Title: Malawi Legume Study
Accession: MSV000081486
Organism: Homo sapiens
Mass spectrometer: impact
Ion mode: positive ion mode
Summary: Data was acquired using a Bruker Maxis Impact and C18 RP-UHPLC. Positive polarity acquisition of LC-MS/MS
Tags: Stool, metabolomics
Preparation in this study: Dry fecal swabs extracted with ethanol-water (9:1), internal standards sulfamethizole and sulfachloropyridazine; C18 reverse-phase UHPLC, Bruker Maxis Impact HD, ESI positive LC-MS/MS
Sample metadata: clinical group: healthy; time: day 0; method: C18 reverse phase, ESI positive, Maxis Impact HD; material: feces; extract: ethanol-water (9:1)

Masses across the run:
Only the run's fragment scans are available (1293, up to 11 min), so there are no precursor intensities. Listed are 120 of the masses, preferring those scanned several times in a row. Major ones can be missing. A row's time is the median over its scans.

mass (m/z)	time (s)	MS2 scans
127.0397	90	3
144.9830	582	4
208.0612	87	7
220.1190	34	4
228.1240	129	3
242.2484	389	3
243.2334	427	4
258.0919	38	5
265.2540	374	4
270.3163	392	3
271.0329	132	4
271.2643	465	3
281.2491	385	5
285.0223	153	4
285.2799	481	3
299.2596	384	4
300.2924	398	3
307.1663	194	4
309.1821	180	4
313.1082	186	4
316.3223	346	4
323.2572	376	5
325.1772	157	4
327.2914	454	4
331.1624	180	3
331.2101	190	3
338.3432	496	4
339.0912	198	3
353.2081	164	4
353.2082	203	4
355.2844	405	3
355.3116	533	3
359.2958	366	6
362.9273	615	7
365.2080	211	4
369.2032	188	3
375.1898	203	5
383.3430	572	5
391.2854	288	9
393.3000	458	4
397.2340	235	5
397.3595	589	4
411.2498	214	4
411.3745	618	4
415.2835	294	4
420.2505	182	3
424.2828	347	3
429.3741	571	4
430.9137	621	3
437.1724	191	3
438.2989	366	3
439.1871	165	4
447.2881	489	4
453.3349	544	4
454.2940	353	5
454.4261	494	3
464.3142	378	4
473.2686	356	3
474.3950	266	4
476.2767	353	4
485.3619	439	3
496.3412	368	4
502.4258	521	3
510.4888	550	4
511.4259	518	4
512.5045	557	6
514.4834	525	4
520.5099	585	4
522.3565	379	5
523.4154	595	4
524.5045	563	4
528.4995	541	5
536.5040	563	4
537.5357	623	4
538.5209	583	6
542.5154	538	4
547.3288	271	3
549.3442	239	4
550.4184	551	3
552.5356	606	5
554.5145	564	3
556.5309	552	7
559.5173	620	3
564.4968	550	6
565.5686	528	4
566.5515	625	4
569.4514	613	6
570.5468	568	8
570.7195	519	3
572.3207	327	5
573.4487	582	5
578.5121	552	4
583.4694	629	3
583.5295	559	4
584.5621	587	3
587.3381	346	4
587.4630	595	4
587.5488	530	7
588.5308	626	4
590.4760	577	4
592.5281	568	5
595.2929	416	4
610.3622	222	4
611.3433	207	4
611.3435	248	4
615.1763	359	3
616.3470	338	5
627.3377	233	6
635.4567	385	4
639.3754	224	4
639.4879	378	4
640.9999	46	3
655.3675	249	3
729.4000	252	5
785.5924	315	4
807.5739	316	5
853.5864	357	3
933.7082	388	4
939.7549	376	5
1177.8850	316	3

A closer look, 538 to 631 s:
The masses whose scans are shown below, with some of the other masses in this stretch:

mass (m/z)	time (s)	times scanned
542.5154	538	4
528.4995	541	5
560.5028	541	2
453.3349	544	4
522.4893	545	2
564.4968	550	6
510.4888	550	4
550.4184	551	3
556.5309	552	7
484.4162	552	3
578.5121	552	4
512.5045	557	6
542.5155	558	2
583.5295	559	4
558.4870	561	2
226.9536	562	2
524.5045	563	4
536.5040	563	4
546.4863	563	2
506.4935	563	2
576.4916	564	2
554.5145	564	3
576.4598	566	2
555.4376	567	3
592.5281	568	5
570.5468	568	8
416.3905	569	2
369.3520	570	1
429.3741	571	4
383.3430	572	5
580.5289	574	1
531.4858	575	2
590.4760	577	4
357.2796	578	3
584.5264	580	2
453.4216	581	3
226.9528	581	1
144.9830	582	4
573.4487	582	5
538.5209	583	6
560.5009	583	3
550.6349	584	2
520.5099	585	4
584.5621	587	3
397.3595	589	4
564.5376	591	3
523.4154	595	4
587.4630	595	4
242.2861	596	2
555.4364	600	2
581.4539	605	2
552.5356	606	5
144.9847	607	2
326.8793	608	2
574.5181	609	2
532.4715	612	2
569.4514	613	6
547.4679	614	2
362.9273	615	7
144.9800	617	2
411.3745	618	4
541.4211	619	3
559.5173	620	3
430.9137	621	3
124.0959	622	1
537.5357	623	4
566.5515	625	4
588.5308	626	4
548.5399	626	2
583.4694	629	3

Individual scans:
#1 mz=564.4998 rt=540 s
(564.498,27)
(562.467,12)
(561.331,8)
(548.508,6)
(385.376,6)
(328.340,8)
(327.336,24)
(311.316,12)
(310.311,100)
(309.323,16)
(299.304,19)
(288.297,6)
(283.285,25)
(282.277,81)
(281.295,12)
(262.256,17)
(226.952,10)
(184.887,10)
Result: Best ion formula, uncertain: C33H67NNaO4+. This ion alone may not settle the call.

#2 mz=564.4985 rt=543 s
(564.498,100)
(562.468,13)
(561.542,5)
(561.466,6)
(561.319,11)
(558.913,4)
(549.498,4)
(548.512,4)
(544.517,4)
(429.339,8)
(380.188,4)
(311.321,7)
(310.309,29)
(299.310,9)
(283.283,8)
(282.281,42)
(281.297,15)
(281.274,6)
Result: Tentatively the lipid Cer 33:0;O3 (C33H67NO4, [M+Na]+). This ion alone may not settle the call.

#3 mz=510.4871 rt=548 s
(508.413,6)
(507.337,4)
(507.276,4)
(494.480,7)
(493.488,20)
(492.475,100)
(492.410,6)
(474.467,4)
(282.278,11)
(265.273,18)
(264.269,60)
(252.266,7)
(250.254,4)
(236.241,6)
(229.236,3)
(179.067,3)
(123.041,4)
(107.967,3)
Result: Fragment formulas: 282.278 C18H36NO+, 264.269 C18H34N+, 250.254 C17H32N+. The fragments point to ceramide: Cer 18:1;O2/14:0, C32H63NO3, [M+H]+.

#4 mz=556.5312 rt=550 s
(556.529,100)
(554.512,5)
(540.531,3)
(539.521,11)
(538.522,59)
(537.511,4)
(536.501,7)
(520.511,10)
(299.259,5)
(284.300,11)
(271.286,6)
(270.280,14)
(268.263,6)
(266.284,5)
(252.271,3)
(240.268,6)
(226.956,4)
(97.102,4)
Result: Losses from the precursor: H2O to 538.522, 2 H2O to 520.511. Fragments: 538.522 C34H68NO3+, 270.280 C17H36NO+. Ion C34H70NO4+, likely [M+H]+ of C34H69NO4; structure open. Class: Sphingolipids.

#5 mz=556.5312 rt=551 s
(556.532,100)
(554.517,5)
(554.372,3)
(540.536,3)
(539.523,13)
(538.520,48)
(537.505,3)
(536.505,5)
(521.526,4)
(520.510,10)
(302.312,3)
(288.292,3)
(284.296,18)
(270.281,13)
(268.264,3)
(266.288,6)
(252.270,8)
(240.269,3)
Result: Losses from the precursor: H2O to 538.520, 2 H2O to 520.510. Likely the lipid Cer 34:0;O3 (C34H69NO4, [M+H]+).

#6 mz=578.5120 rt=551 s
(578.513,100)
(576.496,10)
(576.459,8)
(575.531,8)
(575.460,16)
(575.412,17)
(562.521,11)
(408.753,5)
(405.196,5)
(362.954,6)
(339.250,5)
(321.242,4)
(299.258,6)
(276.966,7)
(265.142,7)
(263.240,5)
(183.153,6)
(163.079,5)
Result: Appears at about the same time as scan 5, and the two masses fit one molecule, C34H69NO4, as [M+H]+ there and [M+Na]+ here. The ion is then C34H69NNaO4+.

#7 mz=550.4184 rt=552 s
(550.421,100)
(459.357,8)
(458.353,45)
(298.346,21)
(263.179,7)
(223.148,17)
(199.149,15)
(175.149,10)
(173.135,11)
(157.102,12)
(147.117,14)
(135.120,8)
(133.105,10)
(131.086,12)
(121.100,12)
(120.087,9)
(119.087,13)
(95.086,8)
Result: Low-mass fragments fit 157.102 C12H13+, 147.117 C11H15+, 131.086 C10H11+, 119.087 C9H11+, 95.086 C7H11+. No confident formula. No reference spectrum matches.

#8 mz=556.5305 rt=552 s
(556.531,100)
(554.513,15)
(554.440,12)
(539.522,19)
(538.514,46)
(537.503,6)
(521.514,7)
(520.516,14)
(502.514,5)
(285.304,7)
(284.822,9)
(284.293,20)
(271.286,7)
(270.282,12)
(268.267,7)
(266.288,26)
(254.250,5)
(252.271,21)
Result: Fragments: 284.293 C18H38NO+, 254.250 C16H32NO+, 252.271 C17H34N+. The ion is C34H70NO4+.

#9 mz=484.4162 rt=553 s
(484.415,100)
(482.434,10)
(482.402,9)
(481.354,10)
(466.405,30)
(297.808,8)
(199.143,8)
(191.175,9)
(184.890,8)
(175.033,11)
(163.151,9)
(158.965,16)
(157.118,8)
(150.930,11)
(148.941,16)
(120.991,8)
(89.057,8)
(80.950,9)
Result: Losses from the precursor: H2O to 466.405. Best ion formula, uncertain: C32H54NO2+.

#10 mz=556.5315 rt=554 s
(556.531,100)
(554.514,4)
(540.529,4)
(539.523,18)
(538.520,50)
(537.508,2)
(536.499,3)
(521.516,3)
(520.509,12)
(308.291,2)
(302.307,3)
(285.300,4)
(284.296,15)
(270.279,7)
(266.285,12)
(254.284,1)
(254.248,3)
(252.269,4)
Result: Losses from the precursor: H2O to 538.520, 2 H2O to 520.509. Fragment formulas: 538.520 C34H68NO3+, 284.296 C18H38NO+. Likely the lipid Cer 34:0;O3 (C34H69NO4, [M+H]+).

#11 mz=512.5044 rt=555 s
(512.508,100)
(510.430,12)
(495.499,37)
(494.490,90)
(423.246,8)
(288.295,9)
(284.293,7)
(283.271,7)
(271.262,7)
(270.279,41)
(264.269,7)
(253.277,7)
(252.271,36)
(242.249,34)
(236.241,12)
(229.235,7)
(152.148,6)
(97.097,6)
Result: The ion is C32H66NO3+. A better scan would help confirm this.

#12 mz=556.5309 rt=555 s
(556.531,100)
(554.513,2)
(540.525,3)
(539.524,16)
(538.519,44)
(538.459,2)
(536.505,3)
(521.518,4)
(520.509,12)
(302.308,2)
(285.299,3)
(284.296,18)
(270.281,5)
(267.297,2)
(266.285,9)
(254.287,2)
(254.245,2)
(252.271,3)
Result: Losses from the precursor: H2O to 538.519, 2 H2O to 520.509. Fragment formulas: 538.519 C34H68NO3+, 520.509 C34H66NO2+, 284.296 C18H38NO+. Likely the lipid Cer 34:0;O3 (C34H69NO4, [M+H]+).

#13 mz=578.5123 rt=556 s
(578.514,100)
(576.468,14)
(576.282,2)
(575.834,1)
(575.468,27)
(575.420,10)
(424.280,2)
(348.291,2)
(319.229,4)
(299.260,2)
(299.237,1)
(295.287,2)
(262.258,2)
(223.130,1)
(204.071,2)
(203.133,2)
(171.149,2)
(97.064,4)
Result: Appears at about the same time as scan 5, and together they fit one molecule, C34H69NO4, as [M+H]+ there and [M+Na]+ here. That would make the ion C34H69NNaO4+.

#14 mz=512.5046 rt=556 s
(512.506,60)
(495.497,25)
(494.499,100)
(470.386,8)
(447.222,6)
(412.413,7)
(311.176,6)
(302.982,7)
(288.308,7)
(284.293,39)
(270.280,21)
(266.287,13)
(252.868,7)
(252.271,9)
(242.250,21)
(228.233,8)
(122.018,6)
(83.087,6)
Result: Assigned product ions: 494.499 C32H64NO2+, 270.280 C17H36NO+, 266.287 C18H36N+, 252.271 C17H34N+, 242.250 C15H32NO+, 228.233 C14H30NO+. Ion C32H66NO3+, likely [M+H]+ of C32H65NO3; structure open. Class: Sphingolipids.

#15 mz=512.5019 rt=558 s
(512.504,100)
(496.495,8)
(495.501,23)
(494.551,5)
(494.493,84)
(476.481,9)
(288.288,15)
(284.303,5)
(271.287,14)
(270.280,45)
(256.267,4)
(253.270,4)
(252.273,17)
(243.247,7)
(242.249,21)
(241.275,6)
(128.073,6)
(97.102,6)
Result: Peaks explained: 494.493 C32H64NO2+, 270.280 C17H36NO+, 242.249 C15H32NO+. Ion C32H66NO3+, likely [M+H]+ of C32H65NO3; structure open. Class: Sphingolipids.

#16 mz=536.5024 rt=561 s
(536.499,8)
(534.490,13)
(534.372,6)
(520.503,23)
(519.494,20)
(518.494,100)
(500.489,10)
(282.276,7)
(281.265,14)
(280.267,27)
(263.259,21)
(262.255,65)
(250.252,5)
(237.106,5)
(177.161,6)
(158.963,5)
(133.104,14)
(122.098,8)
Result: Assigned product ions: 518.494 C34H64NO2+, 280.267 C18H34NO+, 262.255 C18H32N+, 122.098 C8H12N+. Ion C34H66NO3+, likely [M+H]+ of C34H65NO3; structure open. Class: Sphingolipids.

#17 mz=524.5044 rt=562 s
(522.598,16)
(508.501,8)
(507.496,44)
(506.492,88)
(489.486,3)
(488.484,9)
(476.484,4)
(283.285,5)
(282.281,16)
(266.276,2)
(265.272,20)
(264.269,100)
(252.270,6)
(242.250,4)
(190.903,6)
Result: Fragments: 506.492 C33H64NO2+, 282.281 C18H36NO+, 264.269 C18H34N+. Fragments are those of a ceramide. Mass fits Cer 18:1;O2/15:0, C33H65NO3, as [M+H]+.

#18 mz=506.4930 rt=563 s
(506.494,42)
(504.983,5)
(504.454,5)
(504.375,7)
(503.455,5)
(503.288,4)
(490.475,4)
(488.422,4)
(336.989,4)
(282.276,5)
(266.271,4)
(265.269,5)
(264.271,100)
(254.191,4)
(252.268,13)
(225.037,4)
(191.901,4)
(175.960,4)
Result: Comes out with scan 17, and the two masses fit one molecule, C33H65NO3, as [M+H]+ there and [M+H-H2O]+ here. That would make the ion C33H64NO2+.

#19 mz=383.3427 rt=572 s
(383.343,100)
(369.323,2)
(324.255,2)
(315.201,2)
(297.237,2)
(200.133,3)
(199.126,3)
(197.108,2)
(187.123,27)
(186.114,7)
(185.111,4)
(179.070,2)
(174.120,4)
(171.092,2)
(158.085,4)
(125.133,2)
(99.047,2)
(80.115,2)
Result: Best ion formula, uncertain: C26H43N2+.

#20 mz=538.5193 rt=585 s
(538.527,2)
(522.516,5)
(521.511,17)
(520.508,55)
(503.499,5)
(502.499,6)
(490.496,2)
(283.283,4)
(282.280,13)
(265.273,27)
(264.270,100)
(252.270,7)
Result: Fragment formulas: 520.508 C34H66NO2+, 264.270 C18H34N+. Level 3: Cer 18:1;O2/16:0 | C34H67NO3 | [M+H]+.

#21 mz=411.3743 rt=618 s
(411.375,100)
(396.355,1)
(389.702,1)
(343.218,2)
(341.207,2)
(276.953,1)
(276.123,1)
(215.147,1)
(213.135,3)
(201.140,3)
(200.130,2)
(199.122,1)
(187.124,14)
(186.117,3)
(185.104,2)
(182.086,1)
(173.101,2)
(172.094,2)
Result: Assigned ions: 201.140 C13H17N2+, 187.124 C12H15N2+. Best ion formula, uncertain: C28H47N2+.

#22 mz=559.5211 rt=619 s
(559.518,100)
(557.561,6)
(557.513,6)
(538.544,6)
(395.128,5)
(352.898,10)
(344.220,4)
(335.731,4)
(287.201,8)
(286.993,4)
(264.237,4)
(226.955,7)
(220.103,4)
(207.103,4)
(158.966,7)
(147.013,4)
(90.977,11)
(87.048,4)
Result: Best ion formula, uncertain: C34H68N2NaO2+. This ion alone may not settle the call.

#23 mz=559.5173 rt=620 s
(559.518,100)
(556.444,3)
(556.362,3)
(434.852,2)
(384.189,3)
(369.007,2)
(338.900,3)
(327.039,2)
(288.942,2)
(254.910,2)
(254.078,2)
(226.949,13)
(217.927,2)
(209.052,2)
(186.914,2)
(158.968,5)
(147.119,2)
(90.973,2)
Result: Best ion formula, uncertain: C34H68N2NaO2+. This ion alone may not settle the call.

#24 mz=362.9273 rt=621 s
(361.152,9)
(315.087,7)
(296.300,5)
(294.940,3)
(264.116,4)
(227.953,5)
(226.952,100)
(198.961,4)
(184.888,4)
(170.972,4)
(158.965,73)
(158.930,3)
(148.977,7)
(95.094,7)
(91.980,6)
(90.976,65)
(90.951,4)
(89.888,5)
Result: Likely salt cluster ion.

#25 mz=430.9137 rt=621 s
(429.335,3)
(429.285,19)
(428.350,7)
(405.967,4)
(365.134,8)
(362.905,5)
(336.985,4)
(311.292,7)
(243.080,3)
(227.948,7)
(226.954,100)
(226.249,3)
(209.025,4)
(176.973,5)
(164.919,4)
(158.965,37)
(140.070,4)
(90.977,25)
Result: Likely salt cluster ion.

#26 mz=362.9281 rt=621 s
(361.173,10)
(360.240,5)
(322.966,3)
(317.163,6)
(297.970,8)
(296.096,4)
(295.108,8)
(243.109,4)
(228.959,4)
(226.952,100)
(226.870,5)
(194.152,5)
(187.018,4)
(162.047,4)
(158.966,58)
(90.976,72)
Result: Likely salt cluster ion.

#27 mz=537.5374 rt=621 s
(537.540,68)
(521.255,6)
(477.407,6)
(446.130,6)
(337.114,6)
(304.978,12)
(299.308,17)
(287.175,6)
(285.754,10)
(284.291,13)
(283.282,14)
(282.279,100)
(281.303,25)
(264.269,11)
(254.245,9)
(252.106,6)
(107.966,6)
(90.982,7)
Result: Assigned ions: 299.308 C18H39N2O+, 282.279 C18H36NO+, 264.269 C18H34N+. Best ion formula, uncertain: C34H69N2O2+.
Structure candidates for C34H68N2O2 [M+H]+, most likely first: N-[2-(hexadecanoylamino)ethyl]hexadecanamide, CCCCCCCCCCCCCCCC(=O)NCCNC(=O)CCCCCCCCCCCCCCC: 0.31; not listed: 0.69

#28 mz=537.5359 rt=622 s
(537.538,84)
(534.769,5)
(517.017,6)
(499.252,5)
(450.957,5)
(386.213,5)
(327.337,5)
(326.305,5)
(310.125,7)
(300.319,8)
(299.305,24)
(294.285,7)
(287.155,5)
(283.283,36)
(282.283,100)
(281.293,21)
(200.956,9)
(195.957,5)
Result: Assigned ions: 327.337 C20H43N2O+, 326.305 C20H40NO2+, 299.305 C18H39N2O+. Ion C34H69N2O2+, likely [M+H]+ of C34H68N2O2; structure open.

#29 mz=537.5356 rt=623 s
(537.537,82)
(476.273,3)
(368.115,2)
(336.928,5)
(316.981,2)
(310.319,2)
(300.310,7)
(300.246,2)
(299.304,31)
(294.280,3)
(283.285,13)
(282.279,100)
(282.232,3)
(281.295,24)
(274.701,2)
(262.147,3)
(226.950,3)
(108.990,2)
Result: Ion C34H69N2O2+, likely [M+H]+ of C34H68N2O2; structure open. A better scan would help confirm this.
Structure candidates for C34H68N2O2 [M+H]+, most likely first: N-[2-(hexadecanoylamino)ethyl]hexadecanamide, CCCCCCCCCCCCCCCC(=O)NCCNC(=O)CCCCCCCCCCCCCCC: 0.17; 2-hexyl-N-[2-(2-hexyldecanoylamino)ethyl]decanamide, CCCCCCCCC(CCCCCC)C(=O)NCCNC(=O)C(CCCCCC)CCCCCCCC: 0.03; not listed: 0.80

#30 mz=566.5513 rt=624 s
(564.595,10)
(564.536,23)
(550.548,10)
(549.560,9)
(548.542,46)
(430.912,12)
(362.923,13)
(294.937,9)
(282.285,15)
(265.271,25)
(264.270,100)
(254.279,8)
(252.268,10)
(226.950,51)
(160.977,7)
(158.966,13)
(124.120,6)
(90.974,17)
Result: Losses from the precursor: H2O to 548.542. The ion is C36H72NO3+. A better scan would help confirm this.

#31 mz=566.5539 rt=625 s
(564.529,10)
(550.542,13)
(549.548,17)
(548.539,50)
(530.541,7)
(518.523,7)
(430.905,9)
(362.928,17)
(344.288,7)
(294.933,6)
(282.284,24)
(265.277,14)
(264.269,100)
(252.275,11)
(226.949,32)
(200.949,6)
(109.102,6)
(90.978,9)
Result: Assigned ions: 548.539 C36H70NO2+, 264.269 C18H34N+, 109.102 C8H13+. Likely the lipid Cer 36:1;O2 (C36H71NO3, [M+H]+).

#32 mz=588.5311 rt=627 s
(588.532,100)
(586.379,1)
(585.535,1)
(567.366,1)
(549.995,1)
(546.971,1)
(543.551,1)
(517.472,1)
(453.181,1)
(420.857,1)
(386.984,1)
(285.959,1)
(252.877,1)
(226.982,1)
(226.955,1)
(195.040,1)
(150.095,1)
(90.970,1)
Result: Appears at about the same time as scan 31, and together they fit one molecule, C36H71NO3, as [M+H]+ there and [M+Na]+ here. Going by this scan only: Best ion formula, uncertain: C38H70NO3+. A better scan would help confirm this.

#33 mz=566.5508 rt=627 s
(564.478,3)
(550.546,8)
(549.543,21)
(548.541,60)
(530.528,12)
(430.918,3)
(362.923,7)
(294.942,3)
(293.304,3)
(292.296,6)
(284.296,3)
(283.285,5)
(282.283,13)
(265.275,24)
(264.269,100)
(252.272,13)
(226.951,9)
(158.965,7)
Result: Assigned product ions: 548.541 C36H70NO2+, 530.528 C36H68NO+, 264.269 C18H34N+. Lipid: Cer 18:1;O2/18:0 (C36H71NO3, [M+H]+).

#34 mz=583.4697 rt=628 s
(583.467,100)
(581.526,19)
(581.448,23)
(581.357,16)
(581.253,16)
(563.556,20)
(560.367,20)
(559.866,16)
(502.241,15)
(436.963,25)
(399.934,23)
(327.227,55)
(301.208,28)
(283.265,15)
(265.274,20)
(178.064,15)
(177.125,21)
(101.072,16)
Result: Low-mass fragments fit 101.072 C4H9N2O+. No confident formula. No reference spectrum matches.

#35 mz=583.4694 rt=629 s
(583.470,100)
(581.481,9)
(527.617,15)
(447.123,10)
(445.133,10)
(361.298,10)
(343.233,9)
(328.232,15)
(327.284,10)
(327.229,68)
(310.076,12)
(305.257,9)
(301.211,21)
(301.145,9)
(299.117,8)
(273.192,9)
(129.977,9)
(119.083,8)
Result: Best ion formula, uncertain: C36H64NaO4+.

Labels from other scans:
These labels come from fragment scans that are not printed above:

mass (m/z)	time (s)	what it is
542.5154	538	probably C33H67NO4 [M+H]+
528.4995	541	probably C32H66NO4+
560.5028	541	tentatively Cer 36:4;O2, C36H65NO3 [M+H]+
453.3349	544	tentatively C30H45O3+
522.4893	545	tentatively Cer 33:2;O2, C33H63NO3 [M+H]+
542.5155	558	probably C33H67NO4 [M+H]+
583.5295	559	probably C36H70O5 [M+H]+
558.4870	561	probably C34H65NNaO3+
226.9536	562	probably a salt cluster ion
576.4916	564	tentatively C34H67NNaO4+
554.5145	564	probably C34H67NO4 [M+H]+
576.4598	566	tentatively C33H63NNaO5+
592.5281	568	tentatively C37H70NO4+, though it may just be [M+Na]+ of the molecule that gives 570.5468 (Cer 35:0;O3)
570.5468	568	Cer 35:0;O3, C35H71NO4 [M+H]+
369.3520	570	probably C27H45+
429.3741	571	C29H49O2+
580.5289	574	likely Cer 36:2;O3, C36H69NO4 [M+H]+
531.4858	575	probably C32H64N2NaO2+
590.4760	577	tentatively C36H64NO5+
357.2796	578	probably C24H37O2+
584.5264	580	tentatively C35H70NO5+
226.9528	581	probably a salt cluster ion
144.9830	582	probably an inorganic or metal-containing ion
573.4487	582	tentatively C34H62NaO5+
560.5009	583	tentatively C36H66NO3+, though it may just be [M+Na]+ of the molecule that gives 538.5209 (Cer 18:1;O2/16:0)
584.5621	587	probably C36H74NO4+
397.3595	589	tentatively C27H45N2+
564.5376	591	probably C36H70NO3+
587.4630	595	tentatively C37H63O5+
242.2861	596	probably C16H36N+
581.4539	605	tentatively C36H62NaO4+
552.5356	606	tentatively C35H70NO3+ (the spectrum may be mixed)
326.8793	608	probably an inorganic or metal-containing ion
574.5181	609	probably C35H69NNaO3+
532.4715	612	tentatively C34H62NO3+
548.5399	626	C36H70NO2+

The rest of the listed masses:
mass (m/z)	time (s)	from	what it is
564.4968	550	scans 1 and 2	tentatively Cer 33:0;O3, C33H67NO4 [M+Na]+
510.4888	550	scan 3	Cer 18:1;O2/14:0, C32H63NO3 [M+H]+
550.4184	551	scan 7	unlabelled
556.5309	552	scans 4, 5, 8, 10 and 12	likely Cer 34:0;O3, C34H69NO4 [M+H]+
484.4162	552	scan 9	tentatively C32H54NO2+
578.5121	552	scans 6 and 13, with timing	probably [M+Na]+ of the molecule that gives 556.5309 (likely Cer 34:0;O3)
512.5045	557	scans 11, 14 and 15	probably C32H65NO3 [M+H]+
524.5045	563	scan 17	Cer 18:1;O2/15:0, C33H65NO3 [M+H]+
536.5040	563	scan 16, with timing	probably [M+H-H2O]+ of the molecule that gives 554.5145 (C34H67NO4)
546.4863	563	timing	probably [M+Na]+ of the molecule that gives 524.5045 (Cer 18:1;O2/15:0)
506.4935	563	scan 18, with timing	probably [M+H-H2O]+ of the molecule that gives 524.5045 (Cer 18:1;O2/15:0)
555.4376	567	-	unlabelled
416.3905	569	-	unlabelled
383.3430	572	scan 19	tentatively C26H43N2+
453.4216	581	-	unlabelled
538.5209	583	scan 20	Cer 18:1;O2/16:0, C34H67NO3 [M+H]+
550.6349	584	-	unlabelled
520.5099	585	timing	probably [M+H-H2O]+ of the molecule that gives 538.5209 (Cer 18:1;O2/16:0)
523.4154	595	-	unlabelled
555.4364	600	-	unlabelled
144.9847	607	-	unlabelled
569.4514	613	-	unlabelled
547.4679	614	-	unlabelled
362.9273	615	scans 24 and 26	probably a salt cluster ion
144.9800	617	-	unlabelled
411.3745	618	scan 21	tentatively C28H47N2+
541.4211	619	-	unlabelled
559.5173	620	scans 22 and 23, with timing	probably [M+Na]+ of the molecule that gives 537.5357 (C34H68N2O2)
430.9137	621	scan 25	probably a salt cluster ion
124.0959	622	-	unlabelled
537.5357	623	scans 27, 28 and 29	probably C34H68N2O2 [M+H]+
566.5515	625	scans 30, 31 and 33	likely Cer 36:1;O2, C36H71NO3 [M+H]+
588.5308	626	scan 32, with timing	tentatively C38H70NO3+, though it may just be [M+Na]+ of the molecule that gives 566.5515 (likely Cer 36:1;O2)
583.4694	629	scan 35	tentatively C36H64NaO4+

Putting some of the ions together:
- At 552 s, 2 masses probably come from one molecule, likely Cer 34:0;O3 (C34H69NO4): 556.5309 [M+H]+ and 578.5121 [M+Na]+.
- At 563 s, 3 masses probably come from one molecule, Cer 18:1;O2/15:0 (C33H65NO3): 524.5045 [M+H]+, 546.4863 [M+Na]+ and 506.4935 [M+H-H2O]+.
- At 564 s, 2 masses probably come from one molecule, C34H67NO4: 554.5145 [M+H]+ and 536.5040 [M+H-H2O]+.
- At 583 s, 2 masses probably come from one molecule, Cer 18:1;O2/16:0 (C34H67NO3): 538.5209 [M+H]+ and 520.5099 [M+H-H2O]+.
- At 623 s, 2 masses probably come from one molecule, C34H68N2O2: 537.5357 [M+H]+ and 559.5173 [M+Na]+.